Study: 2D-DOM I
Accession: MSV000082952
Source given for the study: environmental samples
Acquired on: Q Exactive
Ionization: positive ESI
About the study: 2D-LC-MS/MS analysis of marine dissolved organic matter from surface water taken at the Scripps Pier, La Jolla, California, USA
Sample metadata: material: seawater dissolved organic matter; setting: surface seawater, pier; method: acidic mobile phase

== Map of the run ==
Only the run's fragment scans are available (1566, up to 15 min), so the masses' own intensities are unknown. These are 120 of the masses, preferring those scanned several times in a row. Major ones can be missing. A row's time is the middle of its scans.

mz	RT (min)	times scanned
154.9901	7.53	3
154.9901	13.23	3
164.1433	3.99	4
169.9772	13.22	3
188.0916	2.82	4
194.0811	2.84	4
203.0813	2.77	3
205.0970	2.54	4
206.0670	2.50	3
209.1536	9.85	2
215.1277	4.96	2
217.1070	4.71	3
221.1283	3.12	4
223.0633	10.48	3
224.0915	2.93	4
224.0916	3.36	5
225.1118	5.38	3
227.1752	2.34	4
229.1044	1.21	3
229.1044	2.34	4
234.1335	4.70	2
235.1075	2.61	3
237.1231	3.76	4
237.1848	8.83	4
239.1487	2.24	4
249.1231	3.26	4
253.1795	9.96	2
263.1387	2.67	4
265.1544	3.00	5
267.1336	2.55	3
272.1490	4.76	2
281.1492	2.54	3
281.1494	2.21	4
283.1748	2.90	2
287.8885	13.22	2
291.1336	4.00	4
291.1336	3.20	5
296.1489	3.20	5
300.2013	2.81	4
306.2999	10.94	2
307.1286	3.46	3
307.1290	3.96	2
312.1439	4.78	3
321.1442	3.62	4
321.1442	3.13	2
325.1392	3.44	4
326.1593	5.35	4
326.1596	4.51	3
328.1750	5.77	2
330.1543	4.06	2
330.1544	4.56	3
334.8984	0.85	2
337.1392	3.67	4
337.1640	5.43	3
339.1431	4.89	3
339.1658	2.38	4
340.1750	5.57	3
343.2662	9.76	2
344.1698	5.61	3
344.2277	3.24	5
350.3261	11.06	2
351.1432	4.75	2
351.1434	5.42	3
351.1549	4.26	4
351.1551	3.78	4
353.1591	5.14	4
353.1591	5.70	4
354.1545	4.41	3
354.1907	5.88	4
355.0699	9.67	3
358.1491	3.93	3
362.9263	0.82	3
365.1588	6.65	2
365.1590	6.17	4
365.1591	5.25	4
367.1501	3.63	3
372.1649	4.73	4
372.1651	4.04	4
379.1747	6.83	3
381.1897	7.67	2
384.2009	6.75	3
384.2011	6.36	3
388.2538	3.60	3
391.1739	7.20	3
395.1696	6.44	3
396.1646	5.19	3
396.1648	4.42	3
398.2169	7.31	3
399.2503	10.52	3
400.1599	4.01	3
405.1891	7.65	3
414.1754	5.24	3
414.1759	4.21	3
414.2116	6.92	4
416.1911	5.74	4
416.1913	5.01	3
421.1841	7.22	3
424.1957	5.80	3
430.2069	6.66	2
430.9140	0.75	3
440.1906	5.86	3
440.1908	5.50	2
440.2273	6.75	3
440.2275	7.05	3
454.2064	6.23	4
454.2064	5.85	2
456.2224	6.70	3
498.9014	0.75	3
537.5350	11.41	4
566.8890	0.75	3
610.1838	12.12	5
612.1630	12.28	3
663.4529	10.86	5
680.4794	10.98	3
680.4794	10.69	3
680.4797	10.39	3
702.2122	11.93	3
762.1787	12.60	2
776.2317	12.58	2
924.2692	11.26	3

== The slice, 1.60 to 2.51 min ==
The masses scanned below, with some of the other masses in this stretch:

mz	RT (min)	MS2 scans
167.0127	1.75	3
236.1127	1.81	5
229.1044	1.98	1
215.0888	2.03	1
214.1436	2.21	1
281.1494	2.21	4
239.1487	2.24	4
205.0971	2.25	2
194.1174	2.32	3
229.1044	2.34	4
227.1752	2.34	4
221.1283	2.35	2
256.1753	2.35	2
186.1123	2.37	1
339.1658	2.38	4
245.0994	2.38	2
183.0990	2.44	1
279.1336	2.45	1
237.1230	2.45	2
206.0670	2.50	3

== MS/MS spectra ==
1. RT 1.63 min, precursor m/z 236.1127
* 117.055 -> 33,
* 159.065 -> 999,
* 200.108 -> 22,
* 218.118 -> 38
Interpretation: [M+NH4]+ of C9H14O6, probably triacetin, CC(=O)OCC(COC(C)=O)OC(C)=O. Estimated probability 0.82.
Candidates for C9H14O6 [M+NH4]+, with the chance of each:
- triacetin, CC(=O)OCC(COC(C)=O)OC(C)=O: 0.82
- 1,1-diacetyloxypropan-2-yl acetate, CC(=O)OC(C)C(OC(C)=O)OC(C)=O: 0.04
- not listed: 0.14
Peak formulas, by exact mass:
- 159.065 C7H11O4+ loss of C2H7NO2

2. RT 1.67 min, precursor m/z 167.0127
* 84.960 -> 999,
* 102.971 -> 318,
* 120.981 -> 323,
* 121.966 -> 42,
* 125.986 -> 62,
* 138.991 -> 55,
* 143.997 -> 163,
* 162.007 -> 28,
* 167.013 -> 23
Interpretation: Likely inorganic or metal-containing ion. Estimated probability 0.80.

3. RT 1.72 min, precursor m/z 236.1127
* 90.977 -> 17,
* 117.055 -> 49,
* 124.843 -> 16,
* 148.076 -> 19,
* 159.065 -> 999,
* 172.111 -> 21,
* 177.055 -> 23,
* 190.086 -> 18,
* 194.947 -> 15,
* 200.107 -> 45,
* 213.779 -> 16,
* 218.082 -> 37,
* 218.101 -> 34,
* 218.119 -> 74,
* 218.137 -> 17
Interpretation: [M+NH4]+ of C9H14O6, probably triacetin, CC(=O)OCC(COC(C)=O)OC(C)=O. Estimated probability 0.81.
Candidates for C9H14O6 [M+NH4]+, with the chance of each:
- triacetin, CC(=O)OCC(COC(C)=O)OC(C)=O: 0.81
- 1,1-diacetyloxypropan-2-yl acetate, CC(=O)OC(C)C(OC(C)=O)OC(C)=O: 0.04
- not listed: 0.15
Peak formulas, by exact mass:
- 117.055 C5H9O3+ loss of C4H9NO3
- 159.065 C7H11O4+ loss of C2H7NO2

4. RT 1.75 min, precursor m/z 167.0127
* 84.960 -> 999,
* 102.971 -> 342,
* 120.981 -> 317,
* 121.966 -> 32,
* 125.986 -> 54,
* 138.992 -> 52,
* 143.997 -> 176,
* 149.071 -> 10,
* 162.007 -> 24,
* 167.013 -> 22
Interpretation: Likely inorganic or metal-containing ion. Estimated probability 0.80.

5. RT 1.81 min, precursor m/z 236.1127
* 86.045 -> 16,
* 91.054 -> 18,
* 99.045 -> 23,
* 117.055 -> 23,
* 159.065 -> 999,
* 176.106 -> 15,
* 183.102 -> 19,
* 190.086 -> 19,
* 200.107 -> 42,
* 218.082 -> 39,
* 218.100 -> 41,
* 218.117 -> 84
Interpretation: [M+NH4]+ of C9H14O6, probably triacetin, CC(=O)OCC(COC(C)=O)OC(C)=O. Estimated probability 0.81.
Candidates for C9H14O6 [M+NH4]+, with the chance of each:
- triacetin, CC(=O)OCC(COC(C)=O)OC(C)=O: 0.81
- 1,1-diacetyloxypropan-2-yl acetate, CC(=O)OC(C)C(OC(C)=O)OC(C)=O: 0.04
- not listed: 0.15
Peak formulas, by exact mass:
- 159.065 C7H11O4+ loss of C2H7NO2

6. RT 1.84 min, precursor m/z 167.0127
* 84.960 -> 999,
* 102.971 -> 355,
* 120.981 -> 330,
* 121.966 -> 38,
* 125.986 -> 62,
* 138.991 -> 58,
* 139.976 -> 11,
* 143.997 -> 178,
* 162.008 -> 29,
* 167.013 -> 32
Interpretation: Likely inorganic or metal-containing ion. Estimated probability 0.80.

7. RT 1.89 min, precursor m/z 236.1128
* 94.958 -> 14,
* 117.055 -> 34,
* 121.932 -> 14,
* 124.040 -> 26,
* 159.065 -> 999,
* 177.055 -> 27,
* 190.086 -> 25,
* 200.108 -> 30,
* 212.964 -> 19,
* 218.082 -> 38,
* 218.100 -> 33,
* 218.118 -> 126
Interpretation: [M+NH4]+ of C9H14O6, probably triacetin, CC(=O)OCC(COC(C)=O)OC(C)=O. Estimated probability 0.81.
Candidates for C9H14O6 [M+NH4]+, with the chance of each:
- triacetin, CC(=O)OCC(COC(C)=O)OC(C)=O: 0.81
- 1,1-diacetyloxypropan-2-yl acetate, CC(=O)OC(C)C(OC(C)=O)OC(C)=O: 0.04
- not listed: 0.15
Peak formulas, by exact mass:
- 159.065 C7H11O4+ loss of C2H7NO2

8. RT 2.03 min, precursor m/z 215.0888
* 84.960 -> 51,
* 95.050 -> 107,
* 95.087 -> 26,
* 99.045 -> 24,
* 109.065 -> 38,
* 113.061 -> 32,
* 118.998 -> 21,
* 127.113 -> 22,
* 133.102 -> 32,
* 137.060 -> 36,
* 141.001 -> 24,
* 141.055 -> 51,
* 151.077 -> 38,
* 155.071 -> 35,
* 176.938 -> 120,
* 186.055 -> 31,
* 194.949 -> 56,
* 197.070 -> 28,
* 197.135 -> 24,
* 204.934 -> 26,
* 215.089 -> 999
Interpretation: Best ion formula, uncertain: C8H16NaO5+. The call may need more than this one scan.

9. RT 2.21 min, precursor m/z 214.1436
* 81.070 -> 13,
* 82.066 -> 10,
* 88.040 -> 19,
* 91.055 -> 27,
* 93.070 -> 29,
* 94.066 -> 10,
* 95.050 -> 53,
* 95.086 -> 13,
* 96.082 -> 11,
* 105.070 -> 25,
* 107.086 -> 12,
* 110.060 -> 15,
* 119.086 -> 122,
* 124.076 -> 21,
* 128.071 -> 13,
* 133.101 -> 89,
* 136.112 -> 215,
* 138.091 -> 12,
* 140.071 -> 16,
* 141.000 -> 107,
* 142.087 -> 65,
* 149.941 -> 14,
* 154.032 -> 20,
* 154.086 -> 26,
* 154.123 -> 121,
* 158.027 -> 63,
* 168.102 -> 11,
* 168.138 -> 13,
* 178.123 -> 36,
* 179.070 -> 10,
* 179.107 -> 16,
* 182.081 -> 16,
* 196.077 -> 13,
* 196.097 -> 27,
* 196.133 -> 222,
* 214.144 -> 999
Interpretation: The ion is C11H20NO3+. Estimated probability 1.00.
Peak formulas, by exact mass:
- 81.070 C6H9+ loss of C5H11NO3
- 82.066 C5H8N+ loss of C6H12O3
- 88.040 C3H6NO2+ loss of C8H14O
- 91.055 C7H7+
- 93.070 C7H9+ loss of C4H11NO3
- 94.066 C6H8N+ loss of C5H12O3
- 95.050 C6H7O+ loss of C5H13NO2
- 95.086 C7H11+ loss of C4H9NO3
- 96.082 C6H10N+ loss of C5H10O3
- 105.070 C8H9+
- 107.086 C8H11+ loss of C3H9NO3
- 110.060 C6H8NO+ loss of C5H12O2
- 119.086 C9H11+
- 124.076 C7H10NO+ loss of C4H10O2
- 128.071 C6H10NO2+ loss of C5H10O
- 133.101 C10H13+
- 136.112 C9H14N+ loss of C2H6O3
- 138.091 C8H12NO+ loss of C3H8O2
- 140.071 C7H10NO2+ loss of C4H10O
- 142.087 C7H12NO2+ loss of C4H8O
- 154.086 C8H12NO2+ loss of C3H8O
- 154.123 C9H16NO+ loss of C2H4O2
- 168.102 C9H14NO2+ loss of C2H6O
- 168.138 C10H18NO+ loss of CH2O2
- 178.123 C11H16NO+ loss of 2 H2O
- 179.107 C11H15O2+ loss of H2O + NH3
- 196.133 C11H18NO2+ loss of H2O
- 214.144 precursor

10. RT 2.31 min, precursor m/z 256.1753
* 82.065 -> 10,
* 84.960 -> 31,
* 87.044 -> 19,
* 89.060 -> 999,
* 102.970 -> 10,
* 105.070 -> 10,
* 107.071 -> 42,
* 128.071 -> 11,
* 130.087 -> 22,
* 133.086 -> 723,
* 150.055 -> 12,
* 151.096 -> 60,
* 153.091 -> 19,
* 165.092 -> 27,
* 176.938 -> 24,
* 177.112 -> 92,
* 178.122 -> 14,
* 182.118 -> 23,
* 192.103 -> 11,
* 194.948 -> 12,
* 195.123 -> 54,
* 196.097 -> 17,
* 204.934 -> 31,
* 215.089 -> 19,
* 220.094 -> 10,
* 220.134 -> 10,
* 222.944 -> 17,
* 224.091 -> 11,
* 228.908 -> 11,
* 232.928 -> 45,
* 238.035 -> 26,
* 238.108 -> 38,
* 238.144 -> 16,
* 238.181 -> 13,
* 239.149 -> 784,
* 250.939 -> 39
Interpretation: Best structure, with high confidence: pentaethylene glycol, OCCOCCOCCOCCOCCO (C10H22O6, [M+NH4]+). Estimated probability 0.90. Likely class: Organooxygen compounds.
Candidates for C10H22O6 [M+NH4]+, with the chance of each:
- pentaethylene glycol, OCCOCCOCCOCCOCCO: 0.90
- not listed: 0.10
Peak formulas, by exact mass:
- 89.060 C4H9O2+ (*CCOCCO)
- 107.071 C4H11O3+ (*OCCOCCO)
- 133.086 C6H13O3+ (*CCOCCOCCO)
- 151.096 C6H15O4+ (*OCCOCCOCCO)
- 177.112 C8H17O4+ (*CCOCCOCCOCCO)
- 195.123 C8H19O5+ (*OCCOCCOCCOCCO)
- 239.149 C10H23O6+ loss of NH3

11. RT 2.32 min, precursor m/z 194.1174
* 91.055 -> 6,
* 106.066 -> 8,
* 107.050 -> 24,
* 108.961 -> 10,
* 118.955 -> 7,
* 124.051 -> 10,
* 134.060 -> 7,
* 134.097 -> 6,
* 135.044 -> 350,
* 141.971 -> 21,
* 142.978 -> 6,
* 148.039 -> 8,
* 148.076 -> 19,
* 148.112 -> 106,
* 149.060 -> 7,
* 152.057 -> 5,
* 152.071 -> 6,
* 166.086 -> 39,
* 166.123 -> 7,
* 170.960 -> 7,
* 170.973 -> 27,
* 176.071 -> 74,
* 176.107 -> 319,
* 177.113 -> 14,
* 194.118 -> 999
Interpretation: C11H16NO2+; most likely C11H15NO2 as [M+H]+. No structure assigned. Estimated probability 0.85.
Candidates for C11H15NO2 [M+H]+, with the chance of each:
- 2-phenyl-2-(propylamino)acetic acid, CCCNC(C(=O)O)c1ccccc1: 0.14
- 2-phenyl-2-(trimethylazaniumyl)acetate, C[N+](C)(C)C(C(=O)[O-])c1ccccc1: 0.07
- not listed: 0.79
Peak formulas, by exact mass:
- 107.050 C7H7O+ loss of C4H9NO
- 135.044 C8H7O2+ loss of C3H9N
- 148.076 C9H10NO+ loss of C2H6O
- 148.112 C10H14N+ loss of CH2O2
- 166.086 C9H12NO2+ loss of C2H4
- 176.107 C11H14NO+ loss of H2O
- 194.118 precursor

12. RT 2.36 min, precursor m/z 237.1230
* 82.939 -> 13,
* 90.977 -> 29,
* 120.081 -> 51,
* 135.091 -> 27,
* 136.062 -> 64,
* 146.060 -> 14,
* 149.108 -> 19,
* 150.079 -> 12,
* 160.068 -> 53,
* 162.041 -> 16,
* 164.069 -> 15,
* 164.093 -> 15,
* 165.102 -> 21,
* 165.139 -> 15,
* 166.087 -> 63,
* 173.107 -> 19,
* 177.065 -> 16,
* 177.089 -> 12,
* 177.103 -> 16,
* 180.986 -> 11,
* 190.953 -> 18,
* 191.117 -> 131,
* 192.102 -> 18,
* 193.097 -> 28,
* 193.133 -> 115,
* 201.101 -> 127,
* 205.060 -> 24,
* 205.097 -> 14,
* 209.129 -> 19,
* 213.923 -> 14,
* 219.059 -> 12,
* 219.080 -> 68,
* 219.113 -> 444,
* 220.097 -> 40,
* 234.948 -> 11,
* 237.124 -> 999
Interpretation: C12H17N2O3+; most likely C12H16N2O3 as [M+H]+. No structure assigned. Estimated probability 0.79.
Peak formulas, by exact mass:
- 120.081 C8H10N+ loss of C4H7NO3
- 135.091 C8H11N2+ loss of C4H6O3
- 149.108 C9H13N2+ loss of C3H4O3
- 165.102 C9H13N2O+ loss of C3H4O2
- 166.087 C9H12NO2+ loss of C3H5NO
- 173.107 C11H13N2+ loss of CH2O2 + H2O
- 191.117 C11H15N2O+ loss of CH2O2
- 192.102 C11H14NO2+ loss of CH3NO
- 193.097 C10H13N2O2+ loss of C2H4O
- 193.133 C11H17N2O+ loss of CO2
- 209.129 C11H17N2O2+ loss of CO
- 219.113 C12H15N2O2+ loss of H2O
- 220.097 C12H14NO3+ loss of NH3
- 237.124 precursor

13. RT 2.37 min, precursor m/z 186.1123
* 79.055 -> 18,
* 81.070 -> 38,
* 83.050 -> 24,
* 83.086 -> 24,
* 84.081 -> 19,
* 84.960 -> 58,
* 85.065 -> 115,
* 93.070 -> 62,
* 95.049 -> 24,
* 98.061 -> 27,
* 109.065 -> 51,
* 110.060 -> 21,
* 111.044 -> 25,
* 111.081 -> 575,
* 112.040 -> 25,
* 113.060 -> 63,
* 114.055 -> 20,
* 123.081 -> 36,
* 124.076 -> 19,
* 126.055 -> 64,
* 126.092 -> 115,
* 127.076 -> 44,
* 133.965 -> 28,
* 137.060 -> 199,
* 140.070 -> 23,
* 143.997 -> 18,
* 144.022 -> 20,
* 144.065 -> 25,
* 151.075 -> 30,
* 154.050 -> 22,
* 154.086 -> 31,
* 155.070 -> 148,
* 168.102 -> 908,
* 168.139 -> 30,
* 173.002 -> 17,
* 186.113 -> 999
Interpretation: The ion is C9H16NO3+. Estimated probability 1.00.
Peak formulas, by exact mass:
- 81.070 C6H9+ loss of C3H7NO3
- 85.065 C5H9O+ loss of C4H7NO2
- 93.070 C7H9+ loss of C2H7NO3
- 109.065 C7H9O+ loss of C2H7NO2
- 111.081 C7H11O+ loss of C2H5NO2
- 113.060 C6H9O2+ loss of C3H7NO
- 126.055 C6H8NO2+ loss of C3H8O
- 126.092 C7H12NO+ loss of C2H4O2
- 127.076 C7H11O2+ loss of C2H5NO
- 137.060 C8H9O2+
- 155.070 C8H11O3+ loss of CH5N
- 168.102 C9H14NO2+ loss of H2O
- 186.113 precursor

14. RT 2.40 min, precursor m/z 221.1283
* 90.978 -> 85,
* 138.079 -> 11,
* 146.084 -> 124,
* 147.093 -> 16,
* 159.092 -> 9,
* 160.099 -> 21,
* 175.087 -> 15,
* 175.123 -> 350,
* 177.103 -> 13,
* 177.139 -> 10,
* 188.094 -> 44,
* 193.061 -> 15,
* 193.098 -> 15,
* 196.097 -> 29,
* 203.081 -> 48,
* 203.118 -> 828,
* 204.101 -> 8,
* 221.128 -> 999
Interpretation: The ion is C12H17N2O2+. Estimated probability 1.00.
Peak formulas, by exact mass:
- 146.084 C9H10N2+•
- 175.123 C11H15N2+ loss of CH2O2
- 203.118 C12H15N2O+ loss of H2O
- 221.128 precursor

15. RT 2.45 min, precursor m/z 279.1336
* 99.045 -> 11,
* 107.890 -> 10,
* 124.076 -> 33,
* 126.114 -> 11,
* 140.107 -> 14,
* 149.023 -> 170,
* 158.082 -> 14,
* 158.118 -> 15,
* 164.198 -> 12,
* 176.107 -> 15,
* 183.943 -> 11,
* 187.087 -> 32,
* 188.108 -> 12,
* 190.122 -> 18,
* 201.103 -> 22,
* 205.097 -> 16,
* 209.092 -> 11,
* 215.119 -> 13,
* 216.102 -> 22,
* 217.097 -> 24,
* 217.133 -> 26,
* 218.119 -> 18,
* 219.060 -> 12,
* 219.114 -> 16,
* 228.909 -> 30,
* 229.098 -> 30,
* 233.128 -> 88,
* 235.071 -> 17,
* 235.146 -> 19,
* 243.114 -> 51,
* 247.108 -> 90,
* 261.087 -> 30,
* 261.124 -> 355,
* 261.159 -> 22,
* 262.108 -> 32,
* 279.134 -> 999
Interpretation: The ion is C14H19N2O4+. Estimated probability 0.91.
Peak formulas, by exact mass:
- 124.076 C7H10NO+ loss of C7H9NO3
- 149.023 C8H5O3+ loss of C6H14N2O
- 158.118 C8H16NO2+ loss of C6H3NO2
- 176.107 C11H14NO+ loss of C3H5NO3
- 187.087 C11H11N2O+ loss of C3H8O3
- 190.122 C12H16NO+ loss of C2H3NO3
- 201.103 C12H13N2O+ loss of C2H6O3
- 205.097 C11H13N2O2+ loss of C3H6O2
- 216.102 C13H14NO2+ loss of CH5NO2
- 217.097 C12H13N2O2+ loss of C2H6O2
- 217.133 C13H17N2O+ loss of CH2O3
- 218.119 C13H16NO2+ loss of CH3NO2
- 219.114 C12H15N2O2+ loss of C2H4O2
- 229.098 C13H13N2O2+
- 233.128 C13H17N2O2+ loss of CH2O2
- 235.071 C11H11N2O4+ loss of C3H8
- 243.114 C14H15N2O2+ loss of 2 H2O
- 247.108 C13H15N2O3+ loss of CH4O
- 261.124 C14H17N2O3+ loss of H2O
- 262.108 C14H16NO4+ loss of NH3
- 279.134 precursor

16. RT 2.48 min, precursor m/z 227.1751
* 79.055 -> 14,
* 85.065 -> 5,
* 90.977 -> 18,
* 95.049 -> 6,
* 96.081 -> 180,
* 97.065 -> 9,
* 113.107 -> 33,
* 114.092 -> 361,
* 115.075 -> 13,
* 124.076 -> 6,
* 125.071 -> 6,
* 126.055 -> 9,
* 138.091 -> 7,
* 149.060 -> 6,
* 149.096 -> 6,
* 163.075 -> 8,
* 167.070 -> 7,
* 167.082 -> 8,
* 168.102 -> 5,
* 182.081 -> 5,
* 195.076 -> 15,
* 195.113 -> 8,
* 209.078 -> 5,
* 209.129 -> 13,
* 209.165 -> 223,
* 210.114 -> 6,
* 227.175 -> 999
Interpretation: The ion is C12H23N2O2+. Estimated probability 0.99.
Peak formulas, by exact mass:
- 96.081 C6H10N+ loss of C6H13NO2
- 113.107 C6H13N2+ loss of C6H10O2
- 114.092 C6H12NO+ loss of C6H11NO
- 209.165 C12H21N2O+ loss of H2O
- 227.175 precursor

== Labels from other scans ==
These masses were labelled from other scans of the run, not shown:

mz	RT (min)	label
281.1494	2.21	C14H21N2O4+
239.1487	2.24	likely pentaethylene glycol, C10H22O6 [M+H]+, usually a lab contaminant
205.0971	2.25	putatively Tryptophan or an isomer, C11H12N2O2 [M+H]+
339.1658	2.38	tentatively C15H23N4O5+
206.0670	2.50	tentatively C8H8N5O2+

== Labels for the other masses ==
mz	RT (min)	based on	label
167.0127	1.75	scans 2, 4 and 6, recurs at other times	probably an inorganic or metal-containing ion (perhaps background, or a peak's tail)
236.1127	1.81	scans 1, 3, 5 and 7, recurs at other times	likely triacetin, C9H14O6 [M+NH4]+ (perhaps background, or a peak's tail)
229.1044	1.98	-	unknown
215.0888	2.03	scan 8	tentatively C8H16NaO5+
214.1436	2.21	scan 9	C11H20NO3+
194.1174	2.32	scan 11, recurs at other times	probably C11H15NO2 [M+H]+ (perhaps background, or a peak's tail)
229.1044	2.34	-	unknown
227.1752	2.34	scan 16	C12H23N2O2+
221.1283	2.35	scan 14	C12H17N2O2+
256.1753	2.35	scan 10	pentaethylene glycol, C10H22O6 [M+NH4]+, usually a lab contaminant
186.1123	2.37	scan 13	C9H16NO3+
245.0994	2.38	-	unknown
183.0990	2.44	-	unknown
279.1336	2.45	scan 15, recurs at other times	C14H19N2O4+ (perhaps background, or a peak's tail)
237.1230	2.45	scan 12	probably C12H16N2O3 [M+H]+